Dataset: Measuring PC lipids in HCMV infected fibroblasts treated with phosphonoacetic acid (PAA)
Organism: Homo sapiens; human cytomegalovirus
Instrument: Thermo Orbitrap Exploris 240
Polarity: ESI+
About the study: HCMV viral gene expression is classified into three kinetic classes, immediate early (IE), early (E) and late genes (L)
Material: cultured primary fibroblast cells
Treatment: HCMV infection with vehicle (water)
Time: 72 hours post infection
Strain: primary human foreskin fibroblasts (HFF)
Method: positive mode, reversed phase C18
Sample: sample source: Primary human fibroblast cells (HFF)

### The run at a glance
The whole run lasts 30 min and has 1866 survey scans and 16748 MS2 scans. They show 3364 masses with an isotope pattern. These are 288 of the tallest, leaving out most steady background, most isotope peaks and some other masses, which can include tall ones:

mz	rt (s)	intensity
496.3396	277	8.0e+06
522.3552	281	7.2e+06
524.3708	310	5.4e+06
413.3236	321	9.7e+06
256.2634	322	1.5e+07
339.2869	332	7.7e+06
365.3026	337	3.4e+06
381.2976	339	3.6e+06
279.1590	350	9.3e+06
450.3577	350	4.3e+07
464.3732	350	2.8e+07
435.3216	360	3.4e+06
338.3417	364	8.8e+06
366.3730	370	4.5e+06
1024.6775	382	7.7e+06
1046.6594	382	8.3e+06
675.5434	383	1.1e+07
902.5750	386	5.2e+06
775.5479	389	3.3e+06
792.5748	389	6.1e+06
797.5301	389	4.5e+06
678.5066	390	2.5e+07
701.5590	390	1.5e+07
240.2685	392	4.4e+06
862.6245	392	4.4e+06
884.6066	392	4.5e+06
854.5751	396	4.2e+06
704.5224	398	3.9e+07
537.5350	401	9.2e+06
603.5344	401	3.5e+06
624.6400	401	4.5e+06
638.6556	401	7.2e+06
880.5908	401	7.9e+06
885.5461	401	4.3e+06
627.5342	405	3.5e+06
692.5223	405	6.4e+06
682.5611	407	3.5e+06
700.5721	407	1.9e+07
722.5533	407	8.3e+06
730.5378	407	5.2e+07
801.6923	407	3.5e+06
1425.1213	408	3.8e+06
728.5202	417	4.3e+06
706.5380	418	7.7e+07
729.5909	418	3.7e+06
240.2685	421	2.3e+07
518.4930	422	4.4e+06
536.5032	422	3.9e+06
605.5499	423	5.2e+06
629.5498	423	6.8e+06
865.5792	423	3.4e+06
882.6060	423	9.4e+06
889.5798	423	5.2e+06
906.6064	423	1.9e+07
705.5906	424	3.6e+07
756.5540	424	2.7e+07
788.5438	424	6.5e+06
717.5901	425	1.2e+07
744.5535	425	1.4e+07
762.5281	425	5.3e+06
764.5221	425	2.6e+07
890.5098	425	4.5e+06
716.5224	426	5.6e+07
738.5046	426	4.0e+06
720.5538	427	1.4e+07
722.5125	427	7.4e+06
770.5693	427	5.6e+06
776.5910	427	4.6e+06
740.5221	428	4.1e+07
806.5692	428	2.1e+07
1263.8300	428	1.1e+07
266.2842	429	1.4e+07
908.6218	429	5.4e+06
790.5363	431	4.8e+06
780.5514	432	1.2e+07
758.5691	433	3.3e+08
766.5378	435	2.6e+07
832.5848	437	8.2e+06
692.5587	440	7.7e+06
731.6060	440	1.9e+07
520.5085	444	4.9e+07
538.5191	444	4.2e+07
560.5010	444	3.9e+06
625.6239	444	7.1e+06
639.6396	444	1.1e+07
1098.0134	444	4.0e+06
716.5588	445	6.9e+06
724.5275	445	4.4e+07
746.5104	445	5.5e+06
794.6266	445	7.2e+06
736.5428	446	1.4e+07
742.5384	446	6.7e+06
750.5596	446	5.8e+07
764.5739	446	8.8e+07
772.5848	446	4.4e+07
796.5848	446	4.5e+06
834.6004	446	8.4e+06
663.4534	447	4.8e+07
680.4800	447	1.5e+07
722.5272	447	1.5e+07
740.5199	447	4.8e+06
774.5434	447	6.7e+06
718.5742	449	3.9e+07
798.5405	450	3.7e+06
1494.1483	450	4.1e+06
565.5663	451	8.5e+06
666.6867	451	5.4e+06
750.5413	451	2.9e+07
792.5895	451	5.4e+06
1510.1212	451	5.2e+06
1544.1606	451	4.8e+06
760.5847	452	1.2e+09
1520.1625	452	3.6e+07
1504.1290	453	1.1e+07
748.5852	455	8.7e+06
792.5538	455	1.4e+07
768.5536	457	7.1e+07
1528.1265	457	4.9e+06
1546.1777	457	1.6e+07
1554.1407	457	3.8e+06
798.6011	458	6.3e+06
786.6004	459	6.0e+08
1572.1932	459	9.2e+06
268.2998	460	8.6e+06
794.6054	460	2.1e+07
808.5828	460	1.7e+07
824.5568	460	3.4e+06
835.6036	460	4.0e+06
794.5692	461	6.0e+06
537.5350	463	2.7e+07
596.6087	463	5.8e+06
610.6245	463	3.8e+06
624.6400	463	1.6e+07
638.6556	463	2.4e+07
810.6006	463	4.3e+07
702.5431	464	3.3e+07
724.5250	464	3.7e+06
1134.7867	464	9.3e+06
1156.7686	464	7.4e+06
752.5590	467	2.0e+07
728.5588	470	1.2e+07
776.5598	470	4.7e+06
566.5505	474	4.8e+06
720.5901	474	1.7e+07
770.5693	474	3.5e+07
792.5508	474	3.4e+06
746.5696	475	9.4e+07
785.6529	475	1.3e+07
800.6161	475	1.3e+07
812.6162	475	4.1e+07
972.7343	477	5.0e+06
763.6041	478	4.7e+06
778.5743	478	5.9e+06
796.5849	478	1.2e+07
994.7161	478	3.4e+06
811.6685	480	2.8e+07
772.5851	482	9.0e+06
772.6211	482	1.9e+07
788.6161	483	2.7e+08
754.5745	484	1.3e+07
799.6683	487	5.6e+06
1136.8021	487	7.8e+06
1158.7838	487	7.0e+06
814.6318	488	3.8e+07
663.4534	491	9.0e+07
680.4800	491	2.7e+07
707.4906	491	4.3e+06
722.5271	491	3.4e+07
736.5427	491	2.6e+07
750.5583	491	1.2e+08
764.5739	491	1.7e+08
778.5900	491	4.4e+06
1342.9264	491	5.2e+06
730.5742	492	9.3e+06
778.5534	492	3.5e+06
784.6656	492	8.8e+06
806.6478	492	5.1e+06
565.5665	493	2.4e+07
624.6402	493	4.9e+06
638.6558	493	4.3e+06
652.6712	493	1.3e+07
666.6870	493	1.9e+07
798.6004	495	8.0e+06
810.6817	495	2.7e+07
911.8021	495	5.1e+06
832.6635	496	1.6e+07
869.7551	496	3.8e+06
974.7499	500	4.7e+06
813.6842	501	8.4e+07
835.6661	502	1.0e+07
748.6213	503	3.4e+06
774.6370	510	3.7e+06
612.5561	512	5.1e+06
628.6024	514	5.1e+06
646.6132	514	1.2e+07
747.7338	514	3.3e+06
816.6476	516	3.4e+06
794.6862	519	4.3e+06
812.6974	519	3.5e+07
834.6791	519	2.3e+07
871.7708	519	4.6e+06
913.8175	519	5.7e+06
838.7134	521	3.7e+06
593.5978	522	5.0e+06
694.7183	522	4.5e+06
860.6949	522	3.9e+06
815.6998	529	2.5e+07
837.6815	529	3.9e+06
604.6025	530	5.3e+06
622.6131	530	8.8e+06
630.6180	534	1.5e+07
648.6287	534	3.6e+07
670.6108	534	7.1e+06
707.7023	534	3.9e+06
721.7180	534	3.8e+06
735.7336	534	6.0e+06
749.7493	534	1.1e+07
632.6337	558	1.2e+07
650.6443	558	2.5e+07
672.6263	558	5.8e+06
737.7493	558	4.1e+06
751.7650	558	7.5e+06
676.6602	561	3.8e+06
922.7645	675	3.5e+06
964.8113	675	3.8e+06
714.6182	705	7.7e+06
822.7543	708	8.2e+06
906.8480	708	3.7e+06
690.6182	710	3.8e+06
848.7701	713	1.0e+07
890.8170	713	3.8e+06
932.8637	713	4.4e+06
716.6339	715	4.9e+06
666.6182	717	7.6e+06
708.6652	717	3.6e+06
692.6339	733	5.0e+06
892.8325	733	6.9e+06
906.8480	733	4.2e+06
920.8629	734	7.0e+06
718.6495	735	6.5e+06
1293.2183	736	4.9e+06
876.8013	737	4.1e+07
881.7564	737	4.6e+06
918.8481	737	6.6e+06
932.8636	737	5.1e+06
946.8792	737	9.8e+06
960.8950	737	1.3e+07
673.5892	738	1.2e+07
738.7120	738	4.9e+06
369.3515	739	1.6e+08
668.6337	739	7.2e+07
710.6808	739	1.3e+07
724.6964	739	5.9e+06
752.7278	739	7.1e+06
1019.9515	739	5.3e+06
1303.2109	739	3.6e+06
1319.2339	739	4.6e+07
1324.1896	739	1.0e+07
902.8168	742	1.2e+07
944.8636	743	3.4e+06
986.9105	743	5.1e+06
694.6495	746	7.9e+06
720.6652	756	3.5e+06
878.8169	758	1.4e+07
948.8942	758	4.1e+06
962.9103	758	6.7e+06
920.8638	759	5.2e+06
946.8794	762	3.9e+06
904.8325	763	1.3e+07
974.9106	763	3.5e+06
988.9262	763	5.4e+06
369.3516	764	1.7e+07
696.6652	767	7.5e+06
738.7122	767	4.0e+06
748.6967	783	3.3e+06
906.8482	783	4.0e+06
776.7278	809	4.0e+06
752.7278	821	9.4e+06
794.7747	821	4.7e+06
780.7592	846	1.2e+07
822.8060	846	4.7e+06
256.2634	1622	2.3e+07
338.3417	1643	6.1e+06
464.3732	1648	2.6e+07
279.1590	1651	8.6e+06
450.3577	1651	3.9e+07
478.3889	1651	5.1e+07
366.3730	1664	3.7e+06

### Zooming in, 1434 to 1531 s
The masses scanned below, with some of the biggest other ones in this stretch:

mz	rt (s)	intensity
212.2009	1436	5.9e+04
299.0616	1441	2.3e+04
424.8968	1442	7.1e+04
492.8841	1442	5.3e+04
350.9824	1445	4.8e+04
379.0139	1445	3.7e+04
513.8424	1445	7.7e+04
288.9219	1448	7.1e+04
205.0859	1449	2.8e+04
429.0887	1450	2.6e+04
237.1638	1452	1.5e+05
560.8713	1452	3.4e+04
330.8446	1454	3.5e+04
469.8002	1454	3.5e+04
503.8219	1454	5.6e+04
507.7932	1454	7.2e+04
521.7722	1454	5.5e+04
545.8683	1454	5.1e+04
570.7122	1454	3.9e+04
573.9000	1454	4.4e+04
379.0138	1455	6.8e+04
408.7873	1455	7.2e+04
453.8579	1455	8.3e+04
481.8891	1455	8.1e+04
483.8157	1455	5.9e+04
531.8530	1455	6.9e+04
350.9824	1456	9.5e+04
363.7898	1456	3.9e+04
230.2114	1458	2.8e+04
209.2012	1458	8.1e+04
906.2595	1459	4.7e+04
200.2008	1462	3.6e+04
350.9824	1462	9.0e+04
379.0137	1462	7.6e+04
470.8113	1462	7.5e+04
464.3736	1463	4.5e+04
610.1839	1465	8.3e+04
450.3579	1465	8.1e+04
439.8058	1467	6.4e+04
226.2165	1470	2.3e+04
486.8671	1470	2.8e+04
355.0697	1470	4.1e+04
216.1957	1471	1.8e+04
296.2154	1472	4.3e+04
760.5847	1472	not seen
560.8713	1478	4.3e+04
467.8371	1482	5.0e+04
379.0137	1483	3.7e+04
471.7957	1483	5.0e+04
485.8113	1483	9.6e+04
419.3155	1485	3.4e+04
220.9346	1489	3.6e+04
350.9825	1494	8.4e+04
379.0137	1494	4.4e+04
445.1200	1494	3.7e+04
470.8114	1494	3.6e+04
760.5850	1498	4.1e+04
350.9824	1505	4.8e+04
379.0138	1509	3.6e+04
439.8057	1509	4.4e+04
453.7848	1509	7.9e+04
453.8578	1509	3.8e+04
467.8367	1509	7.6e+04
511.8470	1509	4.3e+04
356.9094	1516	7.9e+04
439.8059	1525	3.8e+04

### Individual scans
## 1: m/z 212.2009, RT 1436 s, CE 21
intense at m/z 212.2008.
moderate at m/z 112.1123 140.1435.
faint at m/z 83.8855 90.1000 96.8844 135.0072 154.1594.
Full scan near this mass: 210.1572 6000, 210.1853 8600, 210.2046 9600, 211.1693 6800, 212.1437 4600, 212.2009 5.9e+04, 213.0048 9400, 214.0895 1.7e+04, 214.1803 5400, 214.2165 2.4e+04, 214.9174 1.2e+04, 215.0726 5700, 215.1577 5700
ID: Composition C13H26NO+; not identified further.
Peaks: 212.2008 = C13H26NO+ precursor | 154.1594 = C10H20N+ (C3H6O lost) | 140.1435 = C9H18N+ (C4H8O lost) | 112.1123 = C7H14N+ (C6H12O lost)

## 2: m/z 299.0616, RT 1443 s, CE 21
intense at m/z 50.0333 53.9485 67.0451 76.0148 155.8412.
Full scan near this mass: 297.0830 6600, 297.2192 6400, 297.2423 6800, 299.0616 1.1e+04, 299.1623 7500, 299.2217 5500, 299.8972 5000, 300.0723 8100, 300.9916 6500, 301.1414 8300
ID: Tentative composition C20H12OP+. Possibly formed in the source. Some main peaks are unassigned, so the spectrum may be mixed. The spectrum may be mixed.

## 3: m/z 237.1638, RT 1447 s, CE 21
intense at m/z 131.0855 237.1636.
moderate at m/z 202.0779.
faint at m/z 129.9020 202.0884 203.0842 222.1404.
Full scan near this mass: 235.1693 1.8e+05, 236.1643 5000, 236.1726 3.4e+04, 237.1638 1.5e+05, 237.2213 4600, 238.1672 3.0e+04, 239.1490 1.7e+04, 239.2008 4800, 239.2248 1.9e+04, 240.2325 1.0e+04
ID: Composition C18H21+; not identified further.
Chance of each structure: 8% 1,1-bis(3,5-dimethylphenyl)ethanol, Cc1cc(C)cc(C(C)(O)c2cc(C)cc(C)c2)c1 as [M+H-H2O]+ | 5% 4-[1-(3,4-dimethylphenyl)ethenyl]-1,2-dimethylbenzene, C=C(c1ccc(C)c(C)c1)c1ccc(C)c(C)c1 as [M+H]+ | 4% 1-[1-(3,5-dimethylphenyl)ethenyl]-3,5-dimethylbenzene, C=C(c1cc(C)cc(C)c1)c1cc(C)cc(C)c1 as [M+H]+ | 3% 1,1-bis(2,5-dimethylphenyl)ethanol, Cc1ccc(C)c(C(C)(O)c2cc(C)ccc2C)c1 as [M+H-H2O]+ | 80% none of these
Peaks: 237.1636 = C18H21+ precursor | 131.0855 = C10H11+ (C8H10 lost)

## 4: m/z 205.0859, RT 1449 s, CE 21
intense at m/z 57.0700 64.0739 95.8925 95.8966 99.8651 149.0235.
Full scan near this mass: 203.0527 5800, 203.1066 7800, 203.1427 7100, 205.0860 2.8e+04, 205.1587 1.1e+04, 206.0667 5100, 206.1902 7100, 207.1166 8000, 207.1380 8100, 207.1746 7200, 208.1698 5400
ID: Composition C12H13O3+; not identified further.
Peaks: 149.0235 = C8H5O3+ (C4H8 lost) | 57.0700 = C4H9+ (C8H4O3 lost)

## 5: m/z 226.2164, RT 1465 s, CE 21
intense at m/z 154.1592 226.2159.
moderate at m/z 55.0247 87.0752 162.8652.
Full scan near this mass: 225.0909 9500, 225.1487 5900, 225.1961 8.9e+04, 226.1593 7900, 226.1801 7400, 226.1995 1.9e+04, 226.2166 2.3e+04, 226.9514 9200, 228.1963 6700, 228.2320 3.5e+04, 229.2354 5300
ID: Tentative composition C14H28NO+. The spectrum may be mixed.
Peaks: 226.2159 = C14H28NO+ precursor | 154.1592 = C10H20N+ (C4H8O lost)

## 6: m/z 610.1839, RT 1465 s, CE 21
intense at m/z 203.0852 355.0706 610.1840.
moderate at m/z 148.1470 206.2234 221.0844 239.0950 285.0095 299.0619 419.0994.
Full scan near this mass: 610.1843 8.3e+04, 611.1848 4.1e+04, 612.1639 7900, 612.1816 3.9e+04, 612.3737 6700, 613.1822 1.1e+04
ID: Reads as siloxane background ion.

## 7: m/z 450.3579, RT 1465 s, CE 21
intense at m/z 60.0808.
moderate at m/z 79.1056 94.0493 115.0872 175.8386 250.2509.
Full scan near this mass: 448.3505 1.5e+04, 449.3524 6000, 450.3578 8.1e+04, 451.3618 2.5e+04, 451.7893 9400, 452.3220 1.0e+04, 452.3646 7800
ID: Tentative composition C27H48NO4+.
Peaks: 94.0493 = C2H8NO3+ | 60.0808 = C3H10N+

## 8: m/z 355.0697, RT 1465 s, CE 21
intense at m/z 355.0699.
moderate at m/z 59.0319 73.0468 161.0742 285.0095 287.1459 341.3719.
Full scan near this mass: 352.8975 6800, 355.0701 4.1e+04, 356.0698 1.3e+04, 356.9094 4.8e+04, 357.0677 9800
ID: Reads as siloxane background ion. A better scan would help confirm this.

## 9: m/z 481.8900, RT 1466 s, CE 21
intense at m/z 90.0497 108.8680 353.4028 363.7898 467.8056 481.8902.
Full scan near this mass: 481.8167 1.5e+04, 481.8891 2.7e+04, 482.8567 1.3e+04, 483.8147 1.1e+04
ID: Reads as inorganic or metal-containing ion.

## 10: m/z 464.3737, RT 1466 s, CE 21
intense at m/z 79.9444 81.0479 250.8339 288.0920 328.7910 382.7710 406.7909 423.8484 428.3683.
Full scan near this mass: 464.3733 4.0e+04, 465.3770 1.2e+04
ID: Tentative composition C28H50NO4+. A better scan would help confirm this. Some main peaks are unassigned, so the spectrum may be mixed.

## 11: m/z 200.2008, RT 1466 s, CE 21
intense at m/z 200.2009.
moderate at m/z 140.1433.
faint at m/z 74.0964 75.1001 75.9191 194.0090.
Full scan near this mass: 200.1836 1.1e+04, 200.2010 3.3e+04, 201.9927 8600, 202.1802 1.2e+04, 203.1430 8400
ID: C12H26NO+; most likely C12H25NO as [M+H]+. No structure assigned.
Peaks: 200.2009 = C12H26NO+ precursor | 140.1433 = C9H18N+ (C3H8O lost) | 74.0964 = C4H12N+ (C8H14O lost)

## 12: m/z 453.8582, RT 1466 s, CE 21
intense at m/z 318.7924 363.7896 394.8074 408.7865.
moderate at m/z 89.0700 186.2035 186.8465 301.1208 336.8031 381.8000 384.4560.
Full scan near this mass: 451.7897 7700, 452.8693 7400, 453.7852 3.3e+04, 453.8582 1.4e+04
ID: Reads as inorganic or metal-containing ion. The spectrum may be mixed.

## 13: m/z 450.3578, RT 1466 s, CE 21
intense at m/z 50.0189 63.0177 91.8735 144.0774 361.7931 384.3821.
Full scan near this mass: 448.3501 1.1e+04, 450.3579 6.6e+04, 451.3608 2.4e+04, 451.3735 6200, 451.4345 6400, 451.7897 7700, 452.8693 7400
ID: Tentative composition C27H48NO4+. A better scan would help confirm this. Some main peaks are unassigned, so the spectrum may be mixed.

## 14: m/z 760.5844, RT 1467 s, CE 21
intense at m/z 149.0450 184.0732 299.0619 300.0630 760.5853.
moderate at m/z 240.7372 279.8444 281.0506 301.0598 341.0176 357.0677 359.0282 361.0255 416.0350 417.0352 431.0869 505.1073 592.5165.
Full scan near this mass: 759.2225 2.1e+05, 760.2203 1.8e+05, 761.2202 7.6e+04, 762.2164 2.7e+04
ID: Lipid: PC 34:1 (C42H82NO8P, [M+H]+).
Peaks: 760.5853 = C42H83NO8P+ precursor | 184.0732 = C5H15NO4P+ | 149.0450 = C5H9O5+

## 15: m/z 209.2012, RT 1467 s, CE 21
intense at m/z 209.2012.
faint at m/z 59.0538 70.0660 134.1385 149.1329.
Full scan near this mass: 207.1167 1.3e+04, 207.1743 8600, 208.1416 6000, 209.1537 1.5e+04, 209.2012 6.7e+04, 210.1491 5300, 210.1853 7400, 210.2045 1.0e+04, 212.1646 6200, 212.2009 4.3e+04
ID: Tentative composition C13H25N2+.
Peaks: 209.2012 = C13H25N2+ precursor | 149.1329 = C11H17+ (C2H8N2 lost) | 70.0660 = C4H8N+ (C9H17N lost)

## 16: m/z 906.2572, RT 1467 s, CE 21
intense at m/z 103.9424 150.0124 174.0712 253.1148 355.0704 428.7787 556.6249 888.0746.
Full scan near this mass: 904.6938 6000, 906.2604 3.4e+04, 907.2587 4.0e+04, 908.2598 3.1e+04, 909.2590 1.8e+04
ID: Reads as siloxane background ion. A better scan would help confirm this.

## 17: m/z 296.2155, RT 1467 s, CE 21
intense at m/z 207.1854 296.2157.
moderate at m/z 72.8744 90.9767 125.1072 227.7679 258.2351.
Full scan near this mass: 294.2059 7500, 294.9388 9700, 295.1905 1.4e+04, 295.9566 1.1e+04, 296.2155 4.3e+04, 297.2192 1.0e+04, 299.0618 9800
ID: Formula candidates: C16H30N3S+, score 0.28.

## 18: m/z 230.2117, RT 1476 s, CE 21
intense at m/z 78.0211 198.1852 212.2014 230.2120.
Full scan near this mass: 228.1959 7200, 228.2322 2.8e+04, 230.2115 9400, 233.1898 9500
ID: Composition C13H28NO2+; not identified further.
Peaks: 230.2120 = C13H28NO2+ precursor | 212.2014 = C13H26NO+ (H2O lost) | 198.1852 = C12H24NO+ (CH4O lost)

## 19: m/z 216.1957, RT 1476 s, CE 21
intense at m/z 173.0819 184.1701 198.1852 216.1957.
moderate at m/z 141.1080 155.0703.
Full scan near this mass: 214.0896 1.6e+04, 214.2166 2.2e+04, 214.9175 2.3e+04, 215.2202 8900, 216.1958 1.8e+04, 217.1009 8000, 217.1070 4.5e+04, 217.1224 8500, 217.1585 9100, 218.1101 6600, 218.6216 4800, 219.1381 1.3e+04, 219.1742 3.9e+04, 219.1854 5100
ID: Composition C12H26NO2+; not identified further.
Peaks: 216.1957 = C12H26NO2+ precursor | 198.1852 = C12H24NO+ (H2O lost) | 184.1701 = C11H22NO+ (CH4O lost)

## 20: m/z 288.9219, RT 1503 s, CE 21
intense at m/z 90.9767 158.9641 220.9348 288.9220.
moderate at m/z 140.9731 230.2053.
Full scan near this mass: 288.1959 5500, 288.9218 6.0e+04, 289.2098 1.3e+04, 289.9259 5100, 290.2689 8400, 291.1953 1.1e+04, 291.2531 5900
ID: Reads as inorganic or metal-containing ion. A better scan would help confirm this.

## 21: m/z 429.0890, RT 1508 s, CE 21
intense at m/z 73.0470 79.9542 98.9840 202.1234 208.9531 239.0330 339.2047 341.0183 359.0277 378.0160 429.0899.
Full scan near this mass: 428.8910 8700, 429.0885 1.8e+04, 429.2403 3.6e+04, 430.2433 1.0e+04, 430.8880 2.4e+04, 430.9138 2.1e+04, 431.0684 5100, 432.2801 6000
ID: Reads as siloxane background ion. The spectrum may be mixed.

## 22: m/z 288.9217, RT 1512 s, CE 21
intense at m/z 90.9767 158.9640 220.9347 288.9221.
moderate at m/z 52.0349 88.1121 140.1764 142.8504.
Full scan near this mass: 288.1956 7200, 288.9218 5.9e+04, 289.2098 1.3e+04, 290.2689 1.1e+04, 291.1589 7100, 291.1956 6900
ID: Reads as inorganic or metal-containing ion.

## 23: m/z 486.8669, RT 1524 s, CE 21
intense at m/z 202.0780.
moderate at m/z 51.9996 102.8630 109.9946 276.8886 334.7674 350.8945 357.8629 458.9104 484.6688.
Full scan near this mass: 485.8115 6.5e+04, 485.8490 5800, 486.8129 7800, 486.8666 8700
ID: Reads as inorganic or metal-containing ion.

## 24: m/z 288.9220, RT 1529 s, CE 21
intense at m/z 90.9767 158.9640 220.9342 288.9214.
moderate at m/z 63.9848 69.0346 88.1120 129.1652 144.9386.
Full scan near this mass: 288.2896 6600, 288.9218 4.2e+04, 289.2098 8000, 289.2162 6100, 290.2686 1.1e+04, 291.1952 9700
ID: Reads as inorganic or metal-containing ion.

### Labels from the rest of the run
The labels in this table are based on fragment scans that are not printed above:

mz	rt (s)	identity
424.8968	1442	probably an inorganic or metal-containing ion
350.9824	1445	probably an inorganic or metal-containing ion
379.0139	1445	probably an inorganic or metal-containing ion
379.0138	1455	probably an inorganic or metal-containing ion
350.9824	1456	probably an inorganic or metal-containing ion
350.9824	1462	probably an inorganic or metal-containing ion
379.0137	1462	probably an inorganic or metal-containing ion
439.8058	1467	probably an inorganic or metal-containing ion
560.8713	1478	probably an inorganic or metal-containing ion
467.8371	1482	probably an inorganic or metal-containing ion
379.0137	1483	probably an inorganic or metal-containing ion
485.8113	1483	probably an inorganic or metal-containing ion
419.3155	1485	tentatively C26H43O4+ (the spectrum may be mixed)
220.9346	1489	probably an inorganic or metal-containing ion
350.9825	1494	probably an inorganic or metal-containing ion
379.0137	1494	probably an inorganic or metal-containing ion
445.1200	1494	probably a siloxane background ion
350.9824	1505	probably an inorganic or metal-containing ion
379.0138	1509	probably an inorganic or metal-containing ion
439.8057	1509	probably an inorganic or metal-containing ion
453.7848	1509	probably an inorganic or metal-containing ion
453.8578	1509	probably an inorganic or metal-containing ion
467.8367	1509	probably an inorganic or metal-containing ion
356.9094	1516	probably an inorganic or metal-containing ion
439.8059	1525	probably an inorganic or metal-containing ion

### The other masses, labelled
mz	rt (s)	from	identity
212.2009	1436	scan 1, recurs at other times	C13H26NO+ (perhaps background, or a peak's tail)
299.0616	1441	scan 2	tentatively C20H12OP+ (the spectrum may be mixed)
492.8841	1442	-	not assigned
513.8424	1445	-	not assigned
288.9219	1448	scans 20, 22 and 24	probably an inorganic or metal-containing ion
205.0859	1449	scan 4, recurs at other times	C12H13O3+ (perhaps background, or a peak's tail)
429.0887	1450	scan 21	probably a siloxane background ion
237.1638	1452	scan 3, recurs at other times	C18H21+ (perhaps background, or a peak's tail)
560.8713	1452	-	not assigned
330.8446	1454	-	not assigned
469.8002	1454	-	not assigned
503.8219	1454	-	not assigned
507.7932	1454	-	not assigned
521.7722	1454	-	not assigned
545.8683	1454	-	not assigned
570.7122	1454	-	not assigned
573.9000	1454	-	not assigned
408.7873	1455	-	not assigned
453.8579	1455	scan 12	probably an inorganic or metal-containing ion
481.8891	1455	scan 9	probably an inorganic or metal-containing ion
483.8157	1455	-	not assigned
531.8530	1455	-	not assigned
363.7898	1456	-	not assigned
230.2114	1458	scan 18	C13H28NO2+
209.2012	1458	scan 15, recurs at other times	tentatively C13H25N2+ (perhaps background, or a peak's tail)
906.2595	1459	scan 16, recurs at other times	probably a siloxane background ion (perhaps background, or a peak's tail)
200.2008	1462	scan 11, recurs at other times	probably C12H25NO [M+H]+ (perhaps background, or a peak's tail)
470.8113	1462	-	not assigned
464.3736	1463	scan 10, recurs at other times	tentatively C28H50NO4+ (the spectrum may be mixed) (perhaps background, or a peak's tail)
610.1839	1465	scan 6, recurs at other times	probably a siloxane background ion (perhaps background, or a peak's tail)
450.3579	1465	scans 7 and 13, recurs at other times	tentatively C27H48NO4+ (perhaps background, or a peak's tail)
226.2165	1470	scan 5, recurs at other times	tentatively C14H28NO+ (the spectrum may be mixed) (perhaps background, or a peak's tail)
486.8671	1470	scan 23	probably an inorganic or metal-containing ion
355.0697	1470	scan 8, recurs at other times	probably a siloxane background ion (perhaps background, or a peak's tail)
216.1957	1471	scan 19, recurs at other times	C12H26NO2+ (perhaps background, or a peak's tail)
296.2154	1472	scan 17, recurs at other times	not assigned (perhaps background, or a peak's tail)
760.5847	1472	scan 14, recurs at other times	PC 34:1, C42H82NO8P [M+H]+ (not in the survey scan, so doubtful) (perhaps background, or a peak's tail)
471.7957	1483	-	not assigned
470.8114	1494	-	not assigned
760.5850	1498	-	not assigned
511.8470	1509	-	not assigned